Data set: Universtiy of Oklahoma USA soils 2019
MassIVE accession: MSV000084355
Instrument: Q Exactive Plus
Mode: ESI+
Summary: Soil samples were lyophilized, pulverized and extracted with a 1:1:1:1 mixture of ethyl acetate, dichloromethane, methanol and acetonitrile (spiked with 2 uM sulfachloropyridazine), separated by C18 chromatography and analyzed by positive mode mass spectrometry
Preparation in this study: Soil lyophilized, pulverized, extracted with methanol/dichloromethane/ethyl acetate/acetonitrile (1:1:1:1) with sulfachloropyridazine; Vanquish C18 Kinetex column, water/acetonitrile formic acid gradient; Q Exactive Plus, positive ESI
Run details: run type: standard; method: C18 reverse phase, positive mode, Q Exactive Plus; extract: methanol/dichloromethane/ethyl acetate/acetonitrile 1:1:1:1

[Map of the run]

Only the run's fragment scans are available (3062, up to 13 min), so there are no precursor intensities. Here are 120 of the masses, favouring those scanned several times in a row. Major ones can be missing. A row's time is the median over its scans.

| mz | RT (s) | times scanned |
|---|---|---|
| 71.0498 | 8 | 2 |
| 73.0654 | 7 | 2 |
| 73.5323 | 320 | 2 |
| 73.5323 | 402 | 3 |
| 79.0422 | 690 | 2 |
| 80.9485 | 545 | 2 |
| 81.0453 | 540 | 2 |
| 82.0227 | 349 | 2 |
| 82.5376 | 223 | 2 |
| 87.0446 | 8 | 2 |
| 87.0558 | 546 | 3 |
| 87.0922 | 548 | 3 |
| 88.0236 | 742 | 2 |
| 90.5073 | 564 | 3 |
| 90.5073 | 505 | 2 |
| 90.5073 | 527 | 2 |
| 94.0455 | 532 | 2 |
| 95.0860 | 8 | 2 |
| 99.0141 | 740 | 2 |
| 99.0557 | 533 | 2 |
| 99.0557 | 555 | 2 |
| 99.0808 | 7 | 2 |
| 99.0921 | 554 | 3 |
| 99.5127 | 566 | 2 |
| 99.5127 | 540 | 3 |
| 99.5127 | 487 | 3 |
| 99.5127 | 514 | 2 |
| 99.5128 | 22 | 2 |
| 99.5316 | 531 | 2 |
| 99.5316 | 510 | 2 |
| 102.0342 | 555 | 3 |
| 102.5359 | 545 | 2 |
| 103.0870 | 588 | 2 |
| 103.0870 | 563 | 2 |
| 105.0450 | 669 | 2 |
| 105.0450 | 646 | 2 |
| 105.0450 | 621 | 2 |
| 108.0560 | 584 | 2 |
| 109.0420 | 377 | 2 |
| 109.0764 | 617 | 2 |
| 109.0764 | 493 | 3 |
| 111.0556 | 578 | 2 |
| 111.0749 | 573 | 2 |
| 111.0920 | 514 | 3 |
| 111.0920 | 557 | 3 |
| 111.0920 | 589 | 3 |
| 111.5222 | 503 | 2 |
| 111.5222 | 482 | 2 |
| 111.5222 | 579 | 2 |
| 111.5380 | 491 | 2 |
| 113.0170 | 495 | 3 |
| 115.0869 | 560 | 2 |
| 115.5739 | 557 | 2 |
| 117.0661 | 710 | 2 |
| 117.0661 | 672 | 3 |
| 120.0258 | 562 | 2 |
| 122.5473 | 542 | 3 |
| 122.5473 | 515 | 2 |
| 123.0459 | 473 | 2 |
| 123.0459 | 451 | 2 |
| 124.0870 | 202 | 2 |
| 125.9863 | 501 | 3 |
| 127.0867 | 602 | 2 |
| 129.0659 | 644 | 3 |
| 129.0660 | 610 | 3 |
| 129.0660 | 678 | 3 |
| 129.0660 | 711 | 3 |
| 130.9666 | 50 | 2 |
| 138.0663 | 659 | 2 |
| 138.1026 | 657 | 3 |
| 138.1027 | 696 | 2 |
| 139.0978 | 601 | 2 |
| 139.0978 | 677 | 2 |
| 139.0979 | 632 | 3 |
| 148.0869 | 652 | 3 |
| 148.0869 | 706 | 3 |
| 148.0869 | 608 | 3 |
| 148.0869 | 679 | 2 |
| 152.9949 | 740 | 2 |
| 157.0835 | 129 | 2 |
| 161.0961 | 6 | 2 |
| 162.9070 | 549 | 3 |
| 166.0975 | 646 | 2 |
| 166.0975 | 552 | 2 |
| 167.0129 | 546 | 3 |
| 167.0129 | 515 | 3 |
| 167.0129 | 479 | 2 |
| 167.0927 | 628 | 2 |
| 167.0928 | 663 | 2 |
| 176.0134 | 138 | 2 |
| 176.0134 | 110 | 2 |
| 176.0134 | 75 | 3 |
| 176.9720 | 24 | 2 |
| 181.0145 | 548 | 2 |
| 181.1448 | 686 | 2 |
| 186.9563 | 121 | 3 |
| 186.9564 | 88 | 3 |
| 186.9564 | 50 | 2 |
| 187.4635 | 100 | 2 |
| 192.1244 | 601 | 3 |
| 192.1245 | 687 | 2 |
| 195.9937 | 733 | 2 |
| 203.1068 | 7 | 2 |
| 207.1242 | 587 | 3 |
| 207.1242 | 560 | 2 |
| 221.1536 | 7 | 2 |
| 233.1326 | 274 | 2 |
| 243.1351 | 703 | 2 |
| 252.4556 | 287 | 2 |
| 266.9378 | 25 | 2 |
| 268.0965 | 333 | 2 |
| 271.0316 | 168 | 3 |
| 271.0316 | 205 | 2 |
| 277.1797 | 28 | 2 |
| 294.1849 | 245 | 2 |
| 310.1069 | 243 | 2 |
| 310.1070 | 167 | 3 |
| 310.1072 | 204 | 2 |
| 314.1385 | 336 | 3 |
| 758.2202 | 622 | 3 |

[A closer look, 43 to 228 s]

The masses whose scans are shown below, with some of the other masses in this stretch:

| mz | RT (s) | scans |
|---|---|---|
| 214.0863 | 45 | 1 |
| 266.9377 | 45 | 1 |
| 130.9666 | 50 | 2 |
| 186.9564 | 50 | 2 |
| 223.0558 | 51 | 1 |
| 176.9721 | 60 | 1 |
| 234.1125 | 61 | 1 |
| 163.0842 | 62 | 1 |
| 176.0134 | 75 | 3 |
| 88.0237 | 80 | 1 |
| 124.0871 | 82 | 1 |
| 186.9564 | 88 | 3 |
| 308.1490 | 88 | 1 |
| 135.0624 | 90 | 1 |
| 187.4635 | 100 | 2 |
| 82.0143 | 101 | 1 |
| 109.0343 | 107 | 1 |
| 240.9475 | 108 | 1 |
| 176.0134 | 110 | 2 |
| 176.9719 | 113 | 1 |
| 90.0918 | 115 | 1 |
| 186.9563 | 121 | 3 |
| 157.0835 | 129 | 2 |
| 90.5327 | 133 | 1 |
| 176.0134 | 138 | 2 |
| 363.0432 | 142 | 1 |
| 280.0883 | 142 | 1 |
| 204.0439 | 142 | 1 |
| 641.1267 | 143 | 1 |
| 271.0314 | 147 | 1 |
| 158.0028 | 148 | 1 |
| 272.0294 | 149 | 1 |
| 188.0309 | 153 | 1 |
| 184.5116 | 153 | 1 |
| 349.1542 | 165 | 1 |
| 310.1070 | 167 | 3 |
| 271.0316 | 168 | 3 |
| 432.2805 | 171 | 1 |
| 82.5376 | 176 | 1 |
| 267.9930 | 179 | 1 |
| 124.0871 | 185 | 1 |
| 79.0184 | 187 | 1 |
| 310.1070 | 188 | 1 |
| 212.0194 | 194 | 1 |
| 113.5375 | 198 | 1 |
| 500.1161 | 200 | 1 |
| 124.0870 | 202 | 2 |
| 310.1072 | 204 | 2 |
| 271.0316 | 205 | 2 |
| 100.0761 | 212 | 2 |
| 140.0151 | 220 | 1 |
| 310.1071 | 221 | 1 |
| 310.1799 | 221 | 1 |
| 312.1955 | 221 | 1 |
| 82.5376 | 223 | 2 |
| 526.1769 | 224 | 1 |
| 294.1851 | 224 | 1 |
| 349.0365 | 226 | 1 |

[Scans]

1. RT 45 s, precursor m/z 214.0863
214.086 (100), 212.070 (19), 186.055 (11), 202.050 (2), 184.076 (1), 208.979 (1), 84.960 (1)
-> Best ion formula, uncertain: C13H12NO2+.

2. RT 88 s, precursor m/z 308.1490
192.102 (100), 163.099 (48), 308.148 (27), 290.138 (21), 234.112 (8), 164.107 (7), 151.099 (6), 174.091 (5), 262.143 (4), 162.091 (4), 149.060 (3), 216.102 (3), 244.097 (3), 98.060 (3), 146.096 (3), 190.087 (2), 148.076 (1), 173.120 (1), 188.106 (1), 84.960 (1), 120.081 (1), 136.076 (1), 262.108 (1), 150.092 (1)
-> The ion is C16H22NO5+.
Fragment ions: 163.099 C10H13NO+• | 164.107 C10H14NO+ loss of C6H8O4 | 174.091 C11H12NO+ loss of C5H10O4 | 192.102 C11H14NO2+ loss of C5H8O3 | 234.112 C13H16NO3+ loss of C3H6O2 | 290.138 C16H20NO4+ loss of H2O | 308.148 C16H22NO5+ (precursor)

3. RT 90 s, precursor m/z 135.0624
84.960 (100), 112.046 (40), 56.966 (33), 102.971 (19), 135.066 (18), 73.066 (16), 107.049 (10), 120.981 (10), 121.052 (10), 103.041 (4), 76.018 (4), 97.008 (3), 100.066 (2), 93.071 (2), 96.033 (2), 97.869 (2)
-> No confident match or formula.

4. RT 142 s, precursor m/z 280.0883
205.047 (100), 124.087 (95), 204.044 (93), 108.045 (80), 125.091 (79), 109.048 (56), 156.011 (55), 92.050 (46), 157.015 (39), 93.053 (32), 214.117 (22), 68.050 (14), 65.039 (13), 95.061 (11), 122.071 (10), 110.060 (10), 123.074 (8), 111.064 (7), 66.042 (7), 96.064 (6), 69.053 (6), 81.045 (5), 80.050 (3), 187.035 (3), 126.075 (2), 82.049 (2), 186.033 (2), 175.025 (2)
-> By mass alone: 124.087 C6H10N3+, 122.071 C6H8N3+, 95.061 C5H7N2+, 81.045 C4H5N2+, 68.050 C4H6N+, 65.039 C5H5+.

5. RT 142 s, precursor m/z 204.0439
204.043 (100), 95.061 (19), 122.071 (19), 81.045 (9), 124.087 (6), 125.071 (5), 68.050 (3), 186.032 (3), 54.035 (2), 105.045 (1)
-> The ion is C6H10N3O3S+.
Fragment ions: 54.035 C3H4N+ loss of C3H6N2O3S | 68.050 C4H6N+ loss of C2H4N2O3S | 81.045 C4H5N2+ loss of C2H5NO3S | 95.061 C5H7N2+ loss of CH3NO3S | 105.045 C6H5N2+ | 122.071 C6H8N3+ loss of H2O3S | 124.087 C6H10N3+ loss of SO3 | 125.071 C6H9N2O+ loss of HNO2S | 186.032 C6H8N3O2S+ loss of H2O | 204.043 C6H10N3O3S+ (precursor)

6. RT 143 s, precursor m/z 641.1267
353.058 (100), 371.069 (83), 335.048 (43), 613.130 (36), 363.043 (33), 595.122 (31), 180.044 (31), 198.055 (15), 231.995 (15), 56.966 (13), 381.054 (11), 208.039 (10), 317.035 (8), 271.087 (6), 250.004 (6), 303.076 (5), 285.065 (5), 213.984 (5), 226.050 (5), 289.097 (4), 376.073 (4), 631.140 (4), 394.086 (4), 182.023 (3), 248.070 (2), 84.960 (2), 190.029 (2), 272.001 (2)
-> Candidate ion formulas, none certain: C29H25N2O15+, score 0.11. Losses from the precursor: CH2O2 to 595.122.

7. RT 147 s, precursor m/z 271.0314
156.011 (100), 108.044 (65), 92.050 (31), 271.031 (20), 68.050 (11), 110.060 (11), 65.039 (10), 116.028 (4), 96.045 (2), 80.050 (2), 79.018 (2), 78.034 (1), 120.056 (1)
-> sulfamethizole, C9H10N4O2S2, [M+H]+, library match (level 2). SMILES Cc1nnc(NS(=O)(=O)c2ccc(N)cc2)s1.
Fragment ions: 65.039 C5H5+ | 68.050 C4H6N+ | 79.018 C5H3O+ loss of C4H8N4OS2 | 92.050 C6H6N+ (*c1ccc(N)cc1) | 108.044 C6H6NO+ loss of C3H5N3OS2 | 110.060 C6H8NO+ loss of C3H3N3OS2 | 116.028 C3H6N3S+ loss of C6H5NO2S | 120.056 C6H6N3+ loss of C3H5NO2S2 | 156.011 C6H6NO2S+ (*S(=O)(=O)c1ccc(N)cc1) | 271.031 C9H11N4O2S2+ (precursor)

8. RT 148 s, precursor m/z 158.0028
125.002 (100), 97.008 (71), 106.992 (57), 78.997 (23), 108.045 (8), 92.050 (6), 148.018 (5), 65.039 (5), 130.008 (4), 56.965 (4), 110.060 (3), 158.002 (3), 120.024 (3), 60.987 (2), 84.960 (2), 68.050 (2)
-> Unassigned.

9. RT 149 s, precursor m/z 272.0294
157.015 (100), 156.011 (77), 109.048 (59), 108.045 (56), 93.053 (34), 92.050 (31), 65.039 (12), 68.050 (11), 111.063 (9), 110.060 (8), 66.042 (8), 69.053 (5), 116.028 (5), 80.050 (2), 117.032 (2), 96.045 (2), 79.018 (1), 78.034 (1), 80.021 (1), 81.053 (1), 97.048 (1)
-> By mass alone: 108.045 C6H6NO+, 92.050 C6H6N+, 68.050 C4H6N+, 65.039 C5H5+.

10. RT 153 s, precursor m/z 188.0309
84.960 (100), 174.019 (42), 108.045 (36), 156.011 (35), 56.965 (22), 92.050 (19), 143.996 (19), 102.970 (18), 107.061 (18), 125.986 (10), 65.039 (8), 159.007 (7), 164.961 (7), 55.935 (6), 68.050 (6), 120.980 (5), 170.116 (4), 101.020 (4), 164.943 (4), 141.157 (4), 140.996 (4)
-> By mass alone: 108.045 C6H6NO+, 92.050 C6H6N+, 68.050 C4H6N+, 65.039 C5H5+.

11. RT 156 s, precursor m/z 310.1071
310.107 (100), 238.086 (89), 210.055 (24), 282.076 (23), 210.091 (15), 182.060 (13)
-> Best ion formula, uncertain: C18H16NO4+.
Fragment ions: 182.060 C12H8NO+ loss of C6H8O3 | 210.055 C13H8NO2+ loss of C5H8O2 | 210.091 C14H12NO+ loss of C4H4O3 | 238.086 C15H12NO2+ loss of C3H4O2 | 282.076 C16H12NO4+ loss of C2H4 | 310.107 C18H16NO4+ (precursor)

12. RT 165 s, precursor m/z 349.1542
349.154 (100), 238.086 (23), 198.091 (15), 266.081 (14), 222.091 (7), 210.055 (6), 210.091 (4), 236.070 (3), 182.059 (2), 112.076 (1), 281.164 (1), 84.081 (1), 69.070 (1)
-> Best ion formula, uncertain: C21H21N2O3+.
Fragment ions: 182.059 C12H8NO+ loss of C9H13NO2 | 198.091 C13H12NO+ loss of C8H9NO2 | 210.055 C13H8NO2+ loss of C8H13NO | 210.091 C14H12NO+ loss of C7H9NO2 | 222.091 C15H12NO+ loss of C6H9NO2 | 236.070 C15H10NO2+ loss of C6H11NO | 238.086 C15H12NO2+ loss of C6H9NO | 266.081 C16H12NO3+ loss of C5H9N | 349.154 C21H21N2O3+ (precursor)

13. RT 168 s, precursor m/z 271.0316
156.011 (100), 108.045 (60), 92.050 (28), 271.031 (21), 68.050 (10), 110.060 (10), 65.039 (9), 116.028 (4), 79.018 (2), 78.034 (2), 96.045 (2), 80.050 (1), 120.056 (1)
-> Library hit: sulfamethizole; C9H10N4O2S2; [M+H]+; Cc1nnc(NS(=O)(=O)c2ccc(N)cc2)s1. (Benzenoids / Benzene and substituted derivatives).
Fragment ions: 65.039 C5H5+ | 68.050 C4H6N+ | 79.018 C5H3O+ loss of C4H8N4OS2 | 92.050 C6H6N+ (*c1ccc(N)cc1) | 108.045 C6H6NO+ loss of C3H5N3OS2 | 110.060 C6H8NO+ loss of C3H3N3OS2 | 116.028 C3H6N3S+ loss of C6H5NO2S | 120.056 C6H6N3+ loss of C3H5NO2S2 | 156.011 C6H6NO2S+ (*S(=O)(=O)c1ccc(N)cc1) | 271.031 C9H11N4O2S2+ (precursor)

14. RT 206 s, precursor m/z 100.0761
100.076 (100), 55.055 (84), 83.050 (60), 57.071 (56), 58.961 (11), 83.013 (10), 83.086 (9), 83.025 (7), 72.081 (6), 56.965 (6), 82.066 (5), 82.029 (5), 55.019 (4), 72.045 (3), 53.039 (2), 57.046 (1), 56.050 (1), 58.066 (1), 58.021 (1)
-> The ion is C5H10NO+.
Fragment ions: 55.019 C3H3O+ loss of C2H7N | 55.055 C4H7+ loss of CH3NO | 57.071 C4H9+ loss of HNCO | 72.081 C4H10N+ loss of CO | 82.066 C5H8N+ loss of H2O | 83.050 C5H7O+ loss of NH3 | 100.076 C5H10NO+ (precursor)

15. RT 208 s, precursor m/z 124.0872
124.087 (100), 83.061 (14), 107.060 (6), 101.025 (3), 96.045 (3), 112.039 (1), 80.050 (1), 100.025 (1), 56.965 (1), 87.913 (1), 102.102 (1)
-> The ion is C6H10N3+. Class: Diazines.
Fragment ions: 80.050 C5H6N+ loss of CH4N2 | 83.061 C4H7N2+ loss of C2H3N | 107.060 C6H7N2+ loss of NH3 | 124.087 C6H10N3+ (precursor)

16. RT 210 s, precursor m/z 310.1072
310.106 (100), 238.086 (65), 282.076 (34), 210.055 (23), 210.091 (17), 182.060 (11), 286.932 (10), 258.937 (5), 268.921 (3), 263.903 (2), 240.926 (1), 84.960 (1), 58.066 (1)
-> Best ion formula, uncertain: C18H16NO4+.
Fragment ions: 182.060 C12H8NO+ loss of C6H8O3 | 210.055 C13H8NO2+ loss of C5H8O2 | 210.091 C14H12NO+ loss of C4H4O3 | 238.086 C15H12NO2+ loss of C3H4O2 | 282.076 C16H12NO4+ loss of C2H4 | 310.106 C18H16NO4+ (precursor)

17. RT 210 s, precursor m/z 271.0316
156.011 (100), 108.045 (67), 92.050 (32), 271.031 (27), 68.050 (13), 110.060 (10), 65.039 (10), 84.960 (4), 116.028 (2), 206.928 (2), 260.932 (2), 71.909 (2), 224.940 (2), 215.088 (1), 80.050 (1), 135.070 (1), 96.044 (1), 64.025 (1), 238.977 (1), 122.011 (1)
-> Neutral formula C9H10N4O2S2 ([M+H]+); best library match sulfamethizole, SMILES Cc1nnc(NS(=O)(=O)c2ccc(N)cc2)s1.
Fragment ions: 65.039 C5H5+ | 68.050 C4H6N+ | 92.050 C6H6N+ (*c1ccc(N)cc1) | 108.045 C6H6NO+ loss of C3H5N3OS2 | 110.060 C6H8NO+ loss of C3H3N3OS2 | 116.028 C3H6N3S+ loss of C6H5NO2S | 156.011 C6H6NO2S+ (*S(=O)(=O)c1ccc(N)cc1) | 271.031 C9H11N4O2S2+ (precursor)

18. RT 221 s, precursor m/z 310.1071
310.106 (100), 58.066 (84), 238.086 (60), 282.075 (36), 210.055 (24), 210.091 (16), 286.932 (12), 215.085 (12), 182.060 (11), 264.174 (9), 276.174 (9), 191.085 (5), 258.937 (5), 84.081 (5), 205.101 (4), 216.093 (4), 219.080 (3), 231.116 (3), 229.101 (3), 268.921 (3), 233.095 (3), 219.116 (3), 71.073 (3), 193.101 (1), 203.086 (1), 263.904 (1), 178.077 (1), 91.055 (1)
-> Precursor ion composition C18H16NO4+; no structure assigned.
Fragment ions: 58.066 C3H8N+ | 182.060 C12H8NO+ loss of C6H8O3 | 191.085 C15H11+ loss of C3H5NO4 | 205.101 C16H13+ loss of C2H3NO4 | 210.055 C13H8NO2+ loss of C5H8O2 | 210.091 C14H12NO+ loss of C4H4O3 | 215.085 C17H11+ loss of CH5NO4 | 238.086 C15H12NO2+ loss of C3H4O2 | 282.075 C16H12NO4+ loss of C2H4 | 310.106 C18H16NO4+ (precursor)

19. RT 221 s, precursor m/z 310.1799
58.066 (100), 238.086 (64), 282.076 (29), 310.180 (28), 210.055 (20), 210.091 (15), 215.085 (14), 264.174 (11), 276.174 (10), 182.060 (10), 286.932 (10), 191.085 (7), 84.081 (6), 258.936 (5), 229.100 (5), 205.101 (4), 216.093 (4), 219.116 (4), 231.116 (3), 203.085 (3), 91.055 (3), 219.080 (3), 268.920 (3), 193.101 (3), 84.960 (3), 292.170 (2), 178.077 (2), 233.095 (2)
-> The ion is C20H24NO2+.
Fragment ions: 58.066 C3H8N+ | 84.081 C5H10N+ | 182.060 C12H8NO+ loss of C8H16O | 191.085 C15H11+ loss of C5H13NO2 | 205.101 C16H13+ loss of C4H11NO2 | 210.055 C13H8NO2+ loss of C7H16 | 210.091 C14H12NO+ loss of C6H12O | 215.085 C17H11+ | 238.086 C15H12NO2+ loss of C5H12 | 264.174 C19H22N+ loss of CH2O2 | 310.180 C20H24NO2+ (precursor)

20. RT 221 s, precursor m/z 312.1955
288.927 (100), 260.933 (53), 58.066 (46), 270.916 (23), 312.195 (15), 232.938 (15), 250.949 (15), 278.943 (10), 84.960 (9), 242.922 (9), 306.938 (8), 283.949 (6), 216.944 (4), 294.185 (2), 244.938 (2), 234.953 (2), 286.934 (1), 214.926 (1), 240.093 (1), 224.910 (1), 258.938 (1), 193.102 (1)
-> Best ion formula, uncertain: C20H26NO2+. Much of the strong signal is not assigned to this ion.

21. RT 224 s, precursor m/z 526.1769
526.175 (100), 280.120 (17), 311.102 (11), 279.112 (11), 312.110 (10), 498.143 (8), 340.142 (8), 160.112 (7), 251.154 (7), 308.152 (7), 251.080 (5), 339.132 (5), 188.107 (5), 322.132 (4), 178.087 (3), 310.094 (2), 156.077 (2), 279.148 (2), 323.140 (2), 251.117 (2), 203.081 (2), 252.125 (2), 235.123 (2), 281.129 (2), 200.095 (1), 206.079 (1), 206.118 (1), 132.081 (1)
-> By mass alone: 160.112 C11H14N+, 156.077 C6H10N3O2+, 132.081 C9H10N+.

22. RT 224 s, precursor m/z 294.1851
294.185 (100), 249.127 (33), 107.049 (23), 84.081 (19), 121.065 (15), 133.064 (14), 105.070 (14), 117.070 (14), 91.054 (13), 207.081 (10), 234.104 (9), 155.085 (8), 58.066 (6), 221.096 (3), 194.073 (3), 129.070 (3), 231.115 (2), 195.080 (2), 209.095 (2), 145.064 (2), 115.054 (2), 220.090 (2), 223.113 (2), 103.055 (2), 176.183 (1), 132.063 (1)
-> Likely formula C20H23NO ([M+H]+, ion C20H24NO+). Class: Dibenzocycloheptenes.
Fragment ions: 58.066 C3H8N+ | 84.081 C5H10N+ | 91.054 C7H7+ | 103.055 C8H7+ loss of C12H17NO | 105.070 C8H9+ loss of C12H15NO | 107.049 C7H7O+ loss of C13H17N | 115.054 C9H7+ loss of C11H17NO | 117.070 C9H9+ loss of C11H15NO | 121.065 C8H9O+ loss of C12H15N | 129.070 C10H9+ loss of C10H15NO | 133.064 C9H9O+ loss of C11H15N | 145.064 C10H9O+ loss of C10H15N | 155.085 C12H11+ loss of C8H13NO | 194.073 C14H10O+• | 195.080 C14H11O+ loss of C6H13N | 207.081 C15H11O+ loss of C5H13N | 209.095 C15H13O+ loss of C5H11N | 221.096 C16H13O+ loss of C4H11N | 223.113 C16H15O+ loss of C4H9N | 234.104 C17H14O+• | 249.127 C18H17O+ loss of C2H7N | 294.185 C20H24NO+ (precursor)

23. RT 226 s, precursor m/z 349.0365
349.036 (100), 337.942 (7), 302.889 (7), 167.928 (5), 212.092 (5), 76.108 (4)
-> Reads as inorganic or metal-containing ion.

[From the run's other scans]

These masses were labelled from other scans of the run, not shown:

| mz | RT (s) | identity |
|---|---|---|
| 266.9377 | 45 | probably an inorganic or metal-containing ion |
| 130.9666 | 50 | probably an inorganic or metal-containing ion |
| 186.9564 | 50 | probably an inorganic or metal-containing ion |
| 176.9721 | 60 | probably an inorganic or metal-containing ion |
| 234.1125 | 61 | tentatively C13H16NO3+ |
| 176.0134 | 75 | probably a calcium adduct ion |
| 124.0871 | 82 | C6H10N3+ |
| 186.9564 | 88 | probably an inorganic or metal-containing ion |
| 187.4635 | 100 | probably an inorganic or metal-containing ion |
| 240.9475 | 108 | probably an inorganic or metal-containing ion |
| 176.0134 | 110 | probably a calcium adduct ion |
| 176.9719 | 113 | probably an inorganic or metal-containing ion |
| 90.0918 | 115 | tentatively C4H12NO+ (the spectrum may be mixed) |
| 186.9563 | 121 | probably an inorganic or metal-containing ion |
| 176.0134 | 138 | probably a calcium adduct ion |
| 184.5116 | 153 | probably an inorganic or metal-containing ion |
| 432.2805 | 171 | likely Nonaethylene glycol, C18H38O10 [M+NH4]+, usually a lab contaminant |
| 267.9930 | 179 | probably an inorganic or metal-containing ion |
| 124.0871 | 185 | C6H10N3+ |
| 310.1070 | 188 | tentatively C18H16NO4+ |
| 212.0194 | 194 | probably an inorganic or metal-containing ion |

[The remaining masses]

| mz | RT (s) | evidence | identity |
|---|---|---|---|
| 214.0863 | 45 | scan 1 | tentatively C13H12NO2+ |
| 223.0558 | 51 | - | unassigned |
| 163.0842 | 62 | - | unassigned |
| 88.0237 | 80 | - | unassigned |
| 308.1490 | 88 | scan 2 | C16H22NO5+ |
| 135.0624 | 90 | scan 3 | unassigned |
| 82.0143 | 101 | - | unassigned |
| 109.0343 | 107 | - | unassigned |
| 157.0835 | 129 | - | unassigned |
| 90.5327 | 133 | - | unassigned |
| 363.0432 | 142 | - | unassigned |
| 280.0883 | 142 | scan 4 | unassigned |
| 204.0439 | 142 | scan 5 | C6H10N3O3S+ |
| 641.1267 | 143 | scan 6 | unassigned |
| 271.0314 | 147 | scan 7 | putatively sulfamethizole, C9H10N4O2S2 [M+H]+, often an added standard |
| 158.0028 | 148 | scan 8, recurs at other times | unassigned (perhaps background, or a peak's tail) |
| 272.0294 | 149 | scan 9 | unassigned |
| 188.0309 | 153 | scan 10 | unassigned |
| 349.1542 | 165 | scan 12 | tentatively C21H21N2O3+ |
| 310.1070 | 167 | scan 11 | tentatively C18H16NO4+ |
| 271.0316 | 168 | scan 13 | putatively sulfamethizole, C9H10N4O2S2 [M+H]+, often an added standard |
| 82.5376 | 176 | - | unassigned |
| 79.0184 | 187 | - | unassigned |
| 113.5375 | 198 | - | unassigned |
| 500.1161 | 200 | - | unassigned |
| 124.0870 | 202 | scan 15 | C6H10N3+ |
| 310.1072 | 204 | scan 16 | tentatively C18H16NO4+ |
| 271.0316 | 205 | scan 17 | putatively sulfamethizole, C9H10N4O2S2 [M+H]+, often an added standard |
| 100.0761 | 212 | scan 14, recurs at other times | C5H10NO+ (perhaps background, or a peak's tail) |
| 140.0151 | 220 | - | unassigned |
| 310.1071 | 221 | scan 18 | C18H16NO4+ |
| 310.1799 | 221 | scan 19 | C20H24NO2+ |
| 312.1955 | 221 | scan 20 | tentatively C20H26NO2+ (the spectrum may be mixed) |
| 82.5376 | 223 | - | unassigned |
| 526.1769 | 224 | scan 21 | unassigned |
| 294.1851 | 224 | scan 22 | probably C20H23NO [M+H]+ |
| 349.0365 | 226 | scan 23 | probably an inorganic or metal-containing ion |